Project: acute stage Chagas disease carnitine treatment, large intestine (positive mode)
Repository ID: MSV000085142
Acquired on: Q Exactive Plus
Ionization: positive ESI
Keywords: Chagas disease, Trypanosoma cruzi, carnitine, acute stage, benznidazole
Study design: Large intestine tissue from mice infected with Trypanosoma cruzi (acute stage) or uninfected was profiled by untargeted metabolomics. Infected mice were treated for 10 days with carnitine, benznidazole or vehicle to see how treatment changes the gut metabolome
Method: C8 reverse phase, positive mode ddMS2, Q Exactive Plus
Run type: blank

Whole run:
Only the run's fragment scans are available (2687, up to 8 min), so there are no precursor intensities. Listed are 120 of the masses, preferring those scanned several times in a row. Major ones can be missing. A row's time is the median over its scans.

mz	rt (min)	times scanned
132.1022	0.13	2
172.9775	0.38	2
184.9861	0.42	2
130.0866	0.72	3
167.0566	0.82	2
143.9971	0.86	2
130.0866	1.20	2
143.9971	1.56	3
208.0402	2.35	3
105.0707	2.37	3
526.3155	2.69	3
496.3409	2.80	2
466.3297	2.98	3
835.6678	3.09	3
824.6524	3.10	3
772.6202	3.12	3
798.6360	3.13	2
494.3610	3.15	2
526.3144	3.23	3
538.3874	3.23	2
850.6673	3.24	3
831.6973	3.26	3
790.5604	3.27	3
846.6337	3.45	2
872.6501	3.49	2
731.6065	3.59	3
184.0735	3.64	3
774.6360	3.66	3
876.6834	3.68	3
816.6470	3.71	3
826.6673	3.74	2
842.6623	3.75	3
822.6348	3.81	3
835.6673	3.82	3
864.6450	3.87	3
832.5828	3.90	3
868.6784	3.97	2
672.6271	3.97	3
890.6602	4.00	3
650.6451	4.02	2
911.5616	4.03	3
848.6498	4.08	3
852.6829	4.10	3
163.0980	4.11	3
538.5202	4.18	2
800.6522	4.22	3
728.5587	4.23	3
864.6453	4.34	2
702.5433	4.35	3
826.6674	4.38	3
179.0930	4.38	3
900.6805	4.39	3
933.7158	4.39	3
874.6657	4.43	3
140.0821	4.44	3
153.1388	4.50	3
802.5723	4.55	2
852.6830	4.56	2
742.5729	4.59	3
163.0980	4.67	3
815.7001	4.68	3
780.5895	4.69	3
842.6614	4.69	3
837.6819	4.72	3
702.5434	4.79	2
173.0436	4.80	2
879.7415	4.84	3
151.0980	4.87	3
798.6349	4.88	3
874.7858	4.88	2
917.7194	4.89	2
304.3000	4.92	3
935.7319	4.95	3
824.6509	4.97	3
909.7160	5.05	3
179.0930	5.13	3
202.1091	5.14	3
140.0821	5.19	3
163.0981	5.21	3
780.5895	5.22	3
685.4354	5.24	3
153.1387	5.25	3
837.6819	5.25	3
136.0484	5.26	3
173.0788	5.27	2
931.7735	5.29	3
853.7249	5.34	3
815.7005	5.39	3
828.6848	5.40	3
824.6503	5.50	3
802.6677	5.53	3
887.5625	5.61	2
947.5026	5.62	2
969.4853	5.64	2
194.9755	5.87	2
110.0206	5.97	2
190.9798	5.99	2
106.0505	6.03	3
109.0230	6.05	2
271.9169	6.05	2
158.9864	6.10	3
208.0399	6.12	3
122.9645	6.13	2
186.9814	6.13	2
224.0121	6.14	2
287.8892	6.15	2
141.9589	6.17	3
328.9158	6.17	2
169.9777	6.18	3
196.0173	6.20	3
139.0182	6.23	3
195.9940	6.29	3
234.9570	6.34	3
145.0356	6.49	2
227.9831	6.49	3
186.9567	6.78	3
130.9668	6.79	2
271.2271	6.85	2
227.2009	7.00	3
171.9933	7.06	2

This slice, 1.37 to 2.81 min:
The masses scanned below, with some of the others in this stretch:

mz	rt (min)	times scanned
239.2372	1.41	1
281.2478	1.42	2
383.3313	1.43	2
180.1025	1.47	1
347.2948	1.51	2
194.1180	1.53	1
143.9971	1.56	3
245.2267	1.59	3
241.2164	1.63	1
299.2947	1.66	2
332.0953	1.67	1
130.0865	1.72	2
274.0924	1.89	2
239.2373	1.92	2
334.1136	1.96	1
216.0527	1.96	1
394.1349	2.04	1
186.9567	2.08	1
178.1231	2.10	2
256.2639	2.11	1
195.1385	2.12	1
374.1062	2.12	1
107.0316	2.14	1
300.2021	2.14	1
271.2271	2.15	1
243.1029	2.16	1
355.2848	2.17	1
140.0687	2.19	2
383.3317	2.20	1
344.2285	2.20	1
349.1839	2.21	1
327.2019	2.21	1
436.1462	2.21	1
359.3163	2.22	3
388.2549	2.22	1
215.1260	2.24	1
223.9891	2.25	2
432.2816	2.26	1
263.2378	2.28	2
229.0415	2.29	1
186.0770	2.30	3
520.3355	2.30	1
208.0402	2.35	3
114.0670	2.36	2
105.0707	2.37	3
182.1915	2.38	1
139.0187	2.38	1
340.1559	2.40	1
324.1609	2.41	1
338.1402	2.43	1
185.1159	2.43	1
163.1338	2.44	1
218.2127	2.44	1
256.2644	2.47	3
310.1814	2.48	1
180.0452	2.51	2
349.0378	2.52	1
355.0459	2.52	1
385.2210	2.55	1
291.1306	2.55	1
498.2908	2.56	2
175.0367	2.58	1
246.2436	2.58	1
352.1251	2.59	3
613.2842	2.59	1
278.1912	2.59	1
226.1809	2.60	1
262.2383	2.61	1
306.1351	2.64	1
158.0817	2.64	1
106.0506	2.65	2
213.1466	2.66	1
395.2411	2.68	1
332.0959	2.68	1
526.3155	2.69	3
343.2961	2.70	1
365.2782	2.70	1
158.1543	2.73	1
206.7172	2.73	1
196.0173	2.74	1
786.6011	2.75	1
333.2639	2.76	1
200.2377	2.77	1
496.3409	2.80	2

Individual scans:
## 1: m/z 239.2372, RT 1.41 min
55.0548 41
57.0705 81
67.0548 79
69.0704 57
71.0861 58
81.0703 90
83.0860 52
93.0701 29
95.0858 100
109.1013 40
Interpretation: Ion formula C16H31O+; adduct and structure open. Estimated probability 0.99.
Chance of each structure:
- hexadec-1-yn-3-ol, C#CC(O)CCCCCCCCCCCCC as [M+H]+ (8%)
- Palmitic acid, CCCCCCCCCCCCCCCC(=O)O as [M+H-H2O]+ (6%)
- something else (86%)
Peaks:
- 55.0548 C4H7+
- 57.0705 C4H9+
- 67.0548 C5H7+
- 69.0704 C5H9+
- 71.0861 C5H11+
- 81.0703 C6H9+
- 83.0860 C6H11+
- 93.0701 C7H9+
- 95.0858 C7H11+
- 109.1013 C8H13+

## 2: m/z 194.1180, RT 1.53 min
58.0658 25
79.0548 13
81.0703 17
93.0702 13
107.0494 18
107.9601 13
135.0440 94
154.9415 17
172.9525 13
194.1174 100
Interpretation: Ion formula C11H16NO2+; adduct and structure open. Estimated probability 0.98.
Chance of each structure for C11H16NO2 [M]+:
- (4-carboxyphenyl)methyl-trimethylazanium, C[N+](C)(C)Cc1ccc(C(=O)O)cc1 (13%)
- something else (87%)
Peaks:
- 58.0658 C3H8N+
- 79.0548 C6H7+
- 81.0703 C6H9+
- 93.0702 C7H9+
- 107.0494 C7H7O+ loss of C4H9NO
- 135.0440 C8H7O2+ loss of C3H9N
- 194.1174 C11H16NO2+ precursor

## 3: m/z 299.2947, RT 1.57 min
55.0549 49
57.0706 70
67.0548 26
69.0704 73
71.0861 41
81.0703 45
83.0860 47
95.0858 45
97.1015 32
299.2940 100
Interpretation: Ion C19H39O2+, likely [M+H]+ of C19H38O2; structure open. Estimated probability 0.98. Likely class: Fatty Acyls.
Peaks:
- 55.0549 C4H7+
- 57.0706 C4H9+
- 67.0548 C5H7+
- 69.0704 C5H9+
- 71.0861 C5H11+
- 81.0703 C6H9+
- 83.0860 C6H11+
- 95.0858 C7H11+
- 97.1015 C7H13+
- 299.2940 C19H39O2+ precursor

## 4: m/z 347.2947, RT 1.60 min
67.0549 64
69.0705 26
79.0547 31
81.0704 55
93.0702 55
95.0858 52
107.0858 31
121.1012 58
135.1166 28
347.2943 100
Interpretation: Ion formula C23H39O2+; adduct and structure open. Estimated probability 0.99.
Peaks:
- 67.0549 C5H7+
- 69.0705 C5H9+
- 79.0547 C6H7+
- 81.0704 C6H9+
- 93.0702 C7H9+
- 95.0858 C7H11+
- 107.0858 C8H11+
- 135.1166 C10H15+
- 347.2943 C23H39O2+ precursor

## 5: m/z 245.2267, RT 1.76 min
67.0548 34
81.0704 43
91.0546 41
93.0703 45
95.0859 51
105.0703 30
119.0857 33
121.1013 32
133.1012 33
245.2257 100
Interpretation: Formula only (level 4): ion C18H29+; adduct uncertain.
Peaks:
- 67.0548 C5H7+
- 81.0704 C6H9+
- 91.0546 C7H7+
- 93.0703 C7H9+
- 95.0859 C7H11+
- 105.0703 C8H9+
- 119.0857 C9H11+
- 133.1012 C10H13+
- 245.2257 C18H29+ precursor

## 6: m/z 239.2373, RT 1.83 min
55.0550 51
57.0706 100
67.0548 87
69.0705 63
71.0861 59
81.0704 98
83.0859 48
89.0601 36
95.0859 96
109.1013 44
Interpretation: Ion formula C16H31O+; adduct and structure open. Estimated probability 0.99.
Chance of each structure:
- hexadec-1-yn-3-ol, C#CC(O)CCCCCCCCCCCCC as [M+H]+ (8%)
- Palmitic acid, CCCCCCCCCCCCCCCC(=O)O as [M+H-H2O]+ (6%)
- something else (86%)
Peaks:
- 55.0550 C4H7+
- 57.0706 C4H9+
- 67.0548 C5H7+
- 69.0705 C5H9+
- 71.0861 C5H11+
- 81.0704 C6H9+
- 83.0859 C6H11+
- 95.0859 C7H11+
- 109.1013 C8H13+

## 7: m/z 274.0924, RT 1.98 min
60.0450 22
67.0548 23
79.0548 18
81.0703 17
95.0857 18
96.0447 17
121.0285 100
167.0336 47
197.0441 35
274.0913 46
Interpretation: Ion formula C11H16NO7+; adduct and structure open. May be an in-source fragment. Estimated probability 1.00.
Peaks:
- 60.0450 C2H6NO+
- 67.0548 C5H7+
- 79.0548 C6H7+
- 81.0703 C6H9+
- 95.0857 C7H11+
- 96.0447 C5H6NO+
- 121.0285 C7H5O2+
- 167.0336 C8H7O4+
- 197.0441 C9H9O5+ loss of C2H7NO2
- 274.0913 C11H16NO7+ precursor

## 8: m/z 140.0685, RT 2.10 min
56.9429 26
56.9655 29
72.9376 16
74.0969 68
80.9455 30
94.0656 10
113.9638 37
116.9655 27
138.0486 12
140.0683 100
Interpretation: Reads as inorganic or metal-containing ion. A better scan would help confirm this. Estimated probability 0.78.

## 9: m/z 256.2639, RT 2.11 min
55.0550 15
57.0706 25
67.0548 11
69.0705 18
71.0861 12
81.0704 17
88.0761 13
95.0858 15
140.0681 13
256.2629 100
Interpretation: Ion formula C16H34NO+; adduct and structure open. Estimated probability 0.98.
Peaks:
- 55.0550 C4H7+
- 57.0706 C4H9+
- 67.0548 C5H7+
- 69.0705 C5H9+
- 71.0861 C5H11+
- 81.0704 C6H9+
- 95.0858 C7H11+
- 256.2629 C16H34NO+ precursor

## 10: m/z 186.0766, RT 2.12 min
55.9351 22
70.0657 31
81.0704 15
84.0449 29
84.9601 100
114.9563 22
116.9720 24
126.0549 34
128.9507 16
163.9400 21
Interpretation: Tentative composition C8H12NO4+. A better scan would help confirm this. Much of the strong signal is not assigned to this ion.

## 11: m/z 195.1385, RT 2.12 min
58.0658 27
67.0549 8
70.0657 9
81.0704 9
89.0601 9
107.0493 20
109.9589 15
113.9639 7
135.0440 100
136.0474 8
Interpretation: Tentative composition C12H19O2+. This spectrum alone may not be enough to confirm it. Much of the strong signal is not assigned to this ion.

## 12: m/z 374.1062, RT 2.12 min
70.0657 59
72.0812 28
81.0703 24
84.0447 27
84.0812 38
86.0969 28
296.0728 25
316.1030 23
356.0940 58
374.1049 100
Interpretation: Ion C13H21NNaO10+, likely [M+Na]+ of C13H21NO10; structure open. A better scan would help confirm this. Estimated probability 0.90.
Chance of each structure for C13H21NO10 [M+Na]+:
- N-Acetyl-9-O-acetylneuraminic acid, CC(=O)NC1C(O)CC(O)(C(=O)O)OC1C(O)C(O)COC(C)=O (17%)
- CC(=O)NC1C(OC(C)=O)CC(O)(C(=O)O)OC1C(O)C(O)CO (8%)
- CC(=O)N(C(C)=O)C1C(O)CC(O)(C(=O)O)OC1C(O)C(O)CO (5%)
- 7-O-Acetyl-N-acetylneuraminic acid, CC(=O)NC1C(O)CC(O)(C(=O)O)OC1C(OC(C)=O)C(O)CO (3%)
- CC(=O)NC1C(O)CC(O)(C(=O)O)OC1C(O)C(CO)OC(C)=O (3%)
- something else (64%)
Peaks:
- 70.0657 C4H8N+
- 72.0812 C4H10N+
- 81.0703 C6H9+
- 84.0447 C4H6NO+
- 84.0812 C5H10N+
- 86.0969 C5H12N+
- 316.1030 C13H18NO8+
- 374.1049 C13H21NNaO10+ precursor

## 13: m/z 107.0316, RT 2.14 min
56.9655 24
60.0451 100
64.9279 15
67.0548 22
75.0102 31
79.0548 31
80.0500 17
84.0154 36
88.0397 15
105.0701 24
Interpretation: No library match. No confident formula.

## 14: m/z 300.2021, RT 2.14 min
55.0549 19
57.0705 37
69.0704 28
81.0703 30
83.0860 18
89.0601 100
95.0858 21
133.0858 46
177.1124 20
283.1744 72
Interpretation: Tentative composition C12H30NO7+. Estimated probability 0.66.
Chance of each structure for C12H26O7 [M+NH4]+:
- Hexaethylene glycol, OCCOCCOCCOCCOCCOCCO (26%)
- something else (74%)
Peaks:
- 55.0549 C4H7+
- 57.0705 C4H9+
- 69.0704 C5H9+
- 81.0703 C6H9+
- 83.0860 C6H11+
- 89.0601 C4H9O2+
- 95.0858 C7H11+
- 133.0858 C6H13O3+

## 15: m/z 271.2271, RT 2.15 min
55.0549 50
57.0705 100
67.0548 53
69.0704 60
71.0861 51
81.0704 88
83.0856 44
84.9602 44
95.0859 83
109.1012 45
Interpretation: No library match. No confident formula. By mass alone: 109.1012 C8H13+, 95.0859 C7H11+, 83.0856 C6H11+, 81.0704 C6H9+, 71.0861 C5H11+, 69.0704 C5H9+, 67.0548 C5H7+.

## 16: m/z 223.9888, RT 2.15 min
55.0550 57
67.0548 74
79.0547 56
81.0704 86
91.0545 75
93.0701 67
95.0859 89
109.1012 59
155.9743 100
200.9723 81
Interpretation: Reads as inorganic or metal-containing ion. A better scan would help confirm this. Estimated probability 0.78.

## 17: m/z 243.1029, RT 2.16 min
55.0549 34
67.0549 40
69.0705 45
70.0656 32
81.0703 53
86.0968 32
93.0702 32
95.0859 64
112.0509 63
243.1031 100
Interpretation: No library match. No confident formula. By mass alone: 112.0509 C4H6N3O+, 95.0859 C7H11+, 93.0702 C7H9+, 86.0968 C5H12N+, 81.0703 C6H9+, 70.0656 C4H8N+, 69.0705 C5H9+, 67.0549 C5H7+. Often a marker: 86.0968 (leucine or isoleucine immonium), 70.0656 (proline immonium); isomers are possible.

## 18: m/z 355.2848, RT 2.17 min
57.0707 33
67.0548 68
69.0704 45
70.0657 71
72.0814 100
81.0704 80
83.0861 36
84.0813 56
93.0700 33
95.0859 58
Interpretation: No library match. No confident formula. By mass alone: 95.0859 C7H11+, 93.0700 C7H9+, 84.0813 C5H10N+, 83.0861 C6H11+, 81.0704 C6H9+, 72.0814 C4H10N+, 70.0657 C4H8N+, 69.0704 C5H9+, 67.0548 C5H7+. Often a marker: 84.0813 (lysine or pipecolate immonium), 70.0657 (proline immonium); isomers are possible.

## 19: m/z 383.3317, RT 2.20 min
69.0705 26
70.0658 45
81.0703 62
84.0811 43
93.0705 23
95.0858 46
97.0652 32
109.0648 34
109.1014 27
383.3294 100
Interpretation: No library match. No confident formula. By mass alone: 109.1014 C8H13+, 109.0648 C7H9O+, 97.0652 C6H9O+, 95.0858 C7H11+, 93.0705 C7H9+, 84.0811 C5H10N+, 81.0703 C6H9+, 69.0705 C5H9+. Often a marker: 84.0811 (lysine or pipecolate immonium); isomers are possible.

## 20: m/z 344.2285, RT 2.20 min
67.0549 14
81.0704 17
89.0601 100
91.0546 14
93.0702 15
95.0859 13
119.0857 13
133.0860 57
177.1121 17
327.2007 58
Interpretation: [M+NH4]+ of C14H30O8; best candidate, uncertain: heptaethylene glycol, OCCOCCOCCOCCOCCOCCOCCO. A better scan would help confirm this. Estimated probability 0.52.
Chance of each structure for C14H30O8 [M+NH4]+:
- heptaethylene glycol, OCCOCCOCCOCCOCCOCCOCCO (52%)
- something else (48%)
Peaks:
- 67.0549 C5H7+
- 81.0704 C6H9+
- 89.0601 C4H9O2+
- 91.0546 C7H7+
- 93.0702 C7H9+
- 95.0859 C7H11+
- 119.0857 C9H11+
- 133.0860 C6H13O3+
- 177.1121 C8H17O4+

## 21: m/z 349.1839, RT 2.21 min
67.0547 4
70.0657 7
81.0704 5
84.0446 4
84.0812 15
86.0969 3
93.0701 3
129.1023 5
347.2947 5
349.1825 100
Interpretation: Appears at about the same time as scan 20, and the two masses fit one molecule, C14H30O8, as [M+NH4]+ there and [M+Na]+ here. From this scan alone: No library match. No confident formula. By mass alone: 129.1023 C6H13N2O+, 93.0701 C7H9+, 86.0969 C5H12N+, 84.0812 C5H10N+, 84.0446 C4H6NO+, 81.0704 C6H9+, 70.0657 C4H8N+, 67.0547 C5H7+. Often a marker: 86.0969 (leucine or isoleucine immonium), 84.0812 (lysine or pipecolate immonium), 84.0446 (glutamate or glutamine fragment); isomers are possible.

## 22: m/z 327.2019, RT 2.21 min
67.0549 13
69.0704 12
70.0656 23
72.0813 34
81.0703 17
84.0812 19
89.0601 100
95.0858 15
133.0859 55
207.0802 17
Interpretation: Comes out with scan 20, and together they fit one molecule, C14H30O8, as [M+NH4]+ there and [M+H]+ here. Going by this scan only: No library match. No confident formula. By mass alone: 133.0859 C6H13O3+, 95.0858 C7H11+, 89.0601 C4H9O2+, 84.0812 C5H10N+, 81.0703 C6H9+, 72.0813 C4H10N+, 70.0656 C4H8N+, 69.0704 C5H9+, 67.0549 C5H7+. Often a marker: 133.0859 (polyethylene glycol unit), 89.0601 (polyethylene glycol unit), 84.0812 (lysine or pipecolate immonium); isomers are possible.

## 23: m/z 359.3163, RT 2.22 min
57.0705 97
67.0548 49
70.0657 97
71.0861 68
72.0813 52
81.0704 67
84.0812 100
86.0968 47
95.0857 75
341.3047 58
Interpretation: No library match. No confident formula. By mass alone: 95.0857 C7H11+, 86.0968 C5H12N+, 84.0812 C5H10N+, 81.0704 C6H9+, 72.0813 C4H10N+, 71.0861 C5H11+, 70.0657 C4H8N+, 67.0548 C5H7+. Often a marker: 86.0968 (leucine or isoleucine immonium), 84.0812 (lysine or pipecolate immonium), 70.0657 (proline immonium); isomers are possible.

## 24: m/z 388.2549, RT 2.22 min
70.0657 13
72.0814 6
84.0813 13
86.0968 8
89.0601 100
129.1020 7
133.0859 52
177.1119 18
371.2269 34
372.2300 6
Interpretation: [M+NH4]+ of C16H34O9, probably Octaethylene glycol, OCCOCCOCCOCCOCCOCCOCCOCCO. Estimated probability 0.88. Likely class: Organooxygen compounds.
Chance of each structure for C16H34O9 [M+NH4]+:
- Octaethylene glycol, OCCOCCOCCOCCOCCOCCOCCOCCO (88%)
- something else (12%)
Peaks:
- 89.0601 C4H9O2+ from *CCOCCO
- 133.0859 C6H13O3+ from *CCOCCOCCO
- 177.1119 C8H17O4+ from *CCOCCOCCOCCO

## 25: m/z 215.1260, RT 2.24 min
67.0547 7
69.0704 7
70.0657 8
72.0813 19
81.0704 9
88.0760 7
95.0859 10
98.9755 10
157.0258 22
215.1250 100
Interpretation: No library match. No confident formula. By mass alone: 72.0813 C4H10N+, 70.0657 C4H8N+. Often a marker: 70.0657 (proline immonium); isomers are possible.

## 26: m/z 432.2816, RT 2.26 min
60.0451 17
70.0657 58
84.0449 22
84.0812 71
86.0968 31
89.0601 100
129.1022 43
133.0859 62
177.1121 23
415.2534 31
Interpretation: Ion formula C18H42NO10+; adduct and structure open. Estimated probability 1.00. Likely class: Organooxygen compounds.
Peaks:
- 89.0601 C4H9O2+
- 133.0859 C6H13O3+
- 177.1121 C8H17O4+

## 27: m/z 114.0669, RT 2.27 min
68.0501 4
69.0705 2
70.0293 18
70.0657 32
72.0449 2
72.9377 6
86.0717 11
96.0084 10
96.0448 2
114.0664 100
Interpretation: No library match. No confident formula. Losses from the precursor: CO to 86.0717. By mass alone: 86.0717 C3H8N3+, 72.0449 C3H6NO+, 70.0657 C4H8N+, 70.0293 C3H4NO+, 69.0705 C5H9+, 68.0501 C4H6N+. Often a marker: 70.0657 (proline immonium); isomers are possible.

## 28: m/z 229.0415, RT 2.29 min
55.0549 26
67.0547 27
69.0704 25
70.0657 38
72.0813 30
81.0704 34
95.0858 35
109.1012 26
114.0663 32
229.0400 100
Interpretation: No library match. No confident formula. By mass alone: 70.0657 C4H8N+. Often a marker: 70.0657 (proline immonium); isomers are possible.

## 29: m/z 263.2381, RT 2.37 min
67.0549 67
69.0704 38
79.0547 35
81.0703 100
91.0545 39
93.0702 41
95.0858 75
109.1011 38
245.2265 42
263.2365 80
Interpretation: Level 4: C18H31O+.
Peaks:
- 67.0549 C5H7+
- 69.0704 C5H9+
- 79.0547 C6H7+
- 81.0703 C6H9+
- 91.0545 C7H7+
- 93.0702 C7H9+
- 95.0858 C7H11+
- 109.1011 C8H13+
- 245.2265 C18H29+ loss of H2O
- 263.2365 C18H31O+ precursor

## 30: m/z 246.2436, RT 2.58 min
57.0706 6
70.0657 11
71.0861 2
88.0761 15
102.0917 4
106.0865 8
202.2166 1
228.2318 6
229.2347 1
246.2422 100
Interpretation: Ion formula C14H32NO2+; adduct and structure open. Estimated probability 1.00.
Peaks:
- 57.0706 C4H9+
- 71.0861 C5H11+
- 202.2166 C12H28NO+ loss of C2H4O
- 228.2318 C14H30NO+ loss of H2O
- 246.2422 C14H32NO2+ precursor

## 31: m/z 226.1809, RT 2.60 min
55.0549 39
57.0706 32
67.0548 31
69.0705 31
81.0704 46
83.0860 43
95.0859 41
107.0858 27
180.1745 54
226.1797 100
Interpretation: Ion formula C13H24NO2+; adduct and structure open. Estimated probability 1.00.
Chance of each structure:
- 13-amino-13-oxotridecanoic acid, NC(=O)CCCCCCCCCCCC(=O)O as [M+H-H2O]+ (in silico) (9%)
- azacyclotetradecane-2,14-dione, O=C1CCCCCCCCCCCC(=O)N1 as [M+H]+ (3%)
- 12-(methylamino)-12-oxododecanoic acid, CNC(=O)CCCCCCCCCCC(=O)O as [M+H-H2O]+ (3%)
- something else (85%)
Peaks:
- 55.0549 C4H7+
- 57.0706 C4H9+
- 67.0548 C5H7+
- 69.0705 C5H9+
- 81.0704 C6H9+
- 83.0860 C6H11+
- 95.0859 C7H11+
- 107.0858 C8H11+
- 180.1745 C12H22N+ loss of CH2O2
- 226.1797 C13H24NO2+ precursor

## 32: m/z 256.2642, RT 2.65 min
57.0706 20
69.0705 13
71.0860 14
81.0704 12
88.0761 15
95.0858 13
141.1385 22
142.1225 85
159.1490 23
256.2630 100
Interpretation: Ion formula C16H34NO+; adduct and structure open. Estimated probability 0.98.
Peaks:
- 57.0706 C4H9+
- 69.0705 C5H9+
- 71.0860 C5H11+
- 81.0704 C6H9+
- 95.0858 C7H11+
- 256.2630 C16H34NO+ precursor

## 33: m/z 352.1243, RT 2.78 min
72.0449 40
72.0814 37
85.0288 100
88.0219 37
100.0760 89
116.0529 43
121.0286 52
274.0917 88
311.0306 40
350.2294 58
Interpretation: Tentative composition C13H22NO10+. Estimated probability 0.55.
Chance of each structure for C13H21NO10 [M+H]+:
- N-Acetyl-9-O-acetylneuraminic acid, CC(=O)NC1C(O)CC(O)(C(=O)O)OC1C(O)C(O)COC(C)=O (22%)
- CC(=O)NC1C(OC(C)=O)CC(O)(C(=O)O)OC1C(O)C(O)CO (9%)
- CC(=O)NC1C(O)CC(OC(C)=O)(C(=O)O)OC1C(O)C(O)CO (6%)
- 7-O-Acetyl-N-acetylneuraminic acid, CC(=O)NC1C(O)CC(O)(C(=O)O)OC1C(OC(C)=O)C(O)CO (6%)
- CC(=O)NC1C(O)CC(O)(C(=O)O)OC1C(O)C(CO)OC(C)=O (3%)
- something else (54%)
Peaks:
- 72.0449 C3H6NO+
- 72.0814 C4H10N+
- 85.0288 C4H5O2+
- 100.0760 C5H10NO+
- 121.0286 C7H5O2+

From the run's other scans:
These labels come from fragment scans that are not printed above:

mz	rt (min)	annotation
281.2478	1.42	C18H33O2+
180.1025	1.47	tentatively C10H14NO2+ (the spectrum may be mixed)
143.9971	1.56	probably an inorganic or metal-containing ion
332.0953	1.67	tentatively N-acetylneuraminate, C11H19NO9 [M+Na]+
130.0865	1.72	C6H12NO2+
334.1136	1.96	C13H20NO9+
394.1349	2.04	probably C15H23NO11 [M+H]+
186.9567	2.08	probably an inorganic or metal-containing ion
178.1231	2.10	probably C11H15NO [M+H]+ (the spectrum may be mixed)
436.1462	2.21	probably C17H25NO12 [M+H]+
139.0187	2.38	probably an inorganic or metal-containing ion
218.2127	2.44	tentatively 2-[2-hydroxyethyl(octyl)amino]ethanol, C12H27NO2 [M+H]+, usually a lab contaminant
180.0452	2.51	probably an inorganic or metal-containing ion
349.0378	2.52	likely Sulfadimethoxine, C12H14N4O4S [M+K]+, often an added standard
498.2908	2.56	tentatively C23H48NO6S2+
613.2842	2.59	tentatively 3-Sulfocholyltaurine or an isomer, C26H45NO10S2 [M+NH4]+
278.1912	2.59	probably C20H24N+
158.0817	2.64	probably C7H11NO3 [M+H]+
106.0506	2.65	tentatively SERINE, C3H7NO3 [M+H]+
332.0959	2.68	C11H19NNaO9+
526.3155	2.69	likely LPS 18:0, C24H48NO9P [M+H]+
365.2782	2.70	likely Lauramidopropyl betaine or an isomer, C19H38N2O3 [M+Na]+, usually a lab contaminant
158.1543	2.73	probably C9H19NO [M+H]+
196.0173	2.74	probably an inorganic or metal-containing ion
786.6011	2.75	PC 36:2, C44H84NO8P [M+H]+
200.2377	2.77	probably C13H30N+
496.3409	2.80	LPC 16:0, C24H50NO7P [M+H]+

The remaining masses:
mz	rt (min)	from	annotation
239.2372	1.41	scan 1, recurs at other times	C16H31O+ (perhaps background, or a peak's tail)
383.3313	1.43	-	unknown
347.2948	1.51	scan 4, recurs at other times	C23H39O2+ (perhaps background, or a peak's tail)
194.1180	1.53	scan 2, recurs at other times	C11H16NO2+ (perhaps background, or a peak's tail)
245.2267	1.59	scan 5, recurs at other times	C18H29+ (perhaps background, or a peak's tail)
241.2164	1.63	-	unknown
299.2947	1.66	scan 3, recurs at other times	probably C19H38O2 [M+H]+ (perhaps background, or a peak's tail)
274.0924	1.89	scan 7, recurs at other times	C11H16NO7+ (perhaps background, or a peak's tail)
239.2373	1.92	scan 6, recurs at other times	C16H31O+ (perhaps background, or a peak's tail)
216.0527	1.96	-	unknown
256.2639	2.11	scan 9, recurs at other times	C16H34NO+ (perhaps background, or a peak's tail)
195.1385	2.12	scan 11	tentatively C12H19O2+ (the spectrum may be mixed)
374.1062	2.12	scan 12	probably C13H21NO10 [M+Na]+
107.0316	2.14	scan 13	unknown
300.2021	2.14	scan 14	tentatively C12H30NO7+
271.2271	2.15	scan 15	unknown
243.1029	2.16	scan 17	unknown
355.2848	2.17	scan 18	unknown
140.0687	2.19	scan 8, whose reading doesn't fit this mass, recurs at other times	unknown (perhaps background, or a peak's tail)
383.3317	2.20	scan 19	unknown
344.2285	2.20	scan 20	tentatively heptaethylene glycol, C14H30O8 [M+NH4]+, usually a lab contaminant
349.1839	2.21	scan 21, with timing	probably [M+Na]+ of the molecule that gives 344.2285 (tentatively heptaethylene glycol), usually a lab contaminant
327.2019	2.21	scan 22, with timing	probably [M+H]+ of the molecule that gives 344.2285 (tentatively heptaethylene glycol), usually a lab contaminant
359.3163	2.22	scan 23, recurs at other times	unknown (perhaps background, or a peak's tail)
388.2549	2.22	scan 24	likely Octaethylene glycol, C16H34O9 [M+NH4]+, usually a lab contaminant
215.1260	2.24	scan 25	unknown
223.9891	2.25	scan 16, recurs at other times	probably an inorganic or metal-containing ion (perhaps background, or a peak's tail)
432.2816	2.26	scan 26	C18H42NO10+
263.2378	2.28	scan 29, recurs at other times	C18H31O+ (perhaps background, or a peak's tail)
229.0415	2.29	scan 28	unknown
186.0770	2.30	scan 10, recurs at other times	tentatively C8H12NO4+ (the spectrum may be mixed) (perhaps background, or a peak's tail)
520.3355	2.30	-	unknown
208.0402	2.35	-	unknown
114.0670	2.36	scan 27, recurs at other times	unknown (perhaps background, or a peak's tail)
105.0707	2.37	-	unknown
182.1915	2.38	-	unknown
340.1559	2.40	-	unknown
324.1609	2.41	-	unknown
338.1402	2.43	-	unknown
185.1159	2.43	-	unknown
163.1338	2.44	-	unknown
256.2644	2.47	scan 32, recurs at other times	C16H34NO+ (perhaps background, or a peak's tail)
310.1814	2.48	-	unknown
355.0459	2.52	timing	probably [M+2Na-H]+ of the molecule that gives 349.0378 (likely Sulfadimethoxine), often an added standard
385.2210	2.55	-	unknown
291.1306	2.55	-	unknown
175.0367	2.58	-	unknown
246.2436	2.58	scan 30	C14H32NO2+
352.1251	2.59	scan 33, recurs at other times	tentatively C13H22NO10+ (perhaps background, or a peak's tail)
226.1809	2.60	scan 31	C13H24NO2+
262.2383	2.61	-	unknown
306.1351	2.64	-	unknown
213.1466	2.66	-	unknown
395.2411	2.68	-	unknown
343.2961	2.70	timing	probably [M+H]+ of the molecule that gives 365.2782 (likely Lauramidopropyl betaine or an isomer), usually a lab contaminant
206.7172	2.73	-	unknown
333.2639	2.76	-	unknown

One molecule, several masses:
- At 2.20 min, 3 masses probably come from one molecule, tentatively heptaethylene glycol (C14H30O8), usually a lab contaminant: 344.2285 [M+NH4]+, 327.2019 [M+H]+ and 349.1839 [M+Na]+.
- At 2.52 min, 2 masses probably come from one molecule, likely Sulfadimethoxine (C12H14N4O4S), often an added standard: 349.0378 [M+K]+ and 355.0459 [M+2Na-H]+.
- At 2.70 min, 2 masses probably come from one molecule, likely Lauramidopropyl betaine or an isomer (C19H38N2O3), usually a lab contaminant: 365.2782 [M+Na]+ and 343.2961 [M+H]+.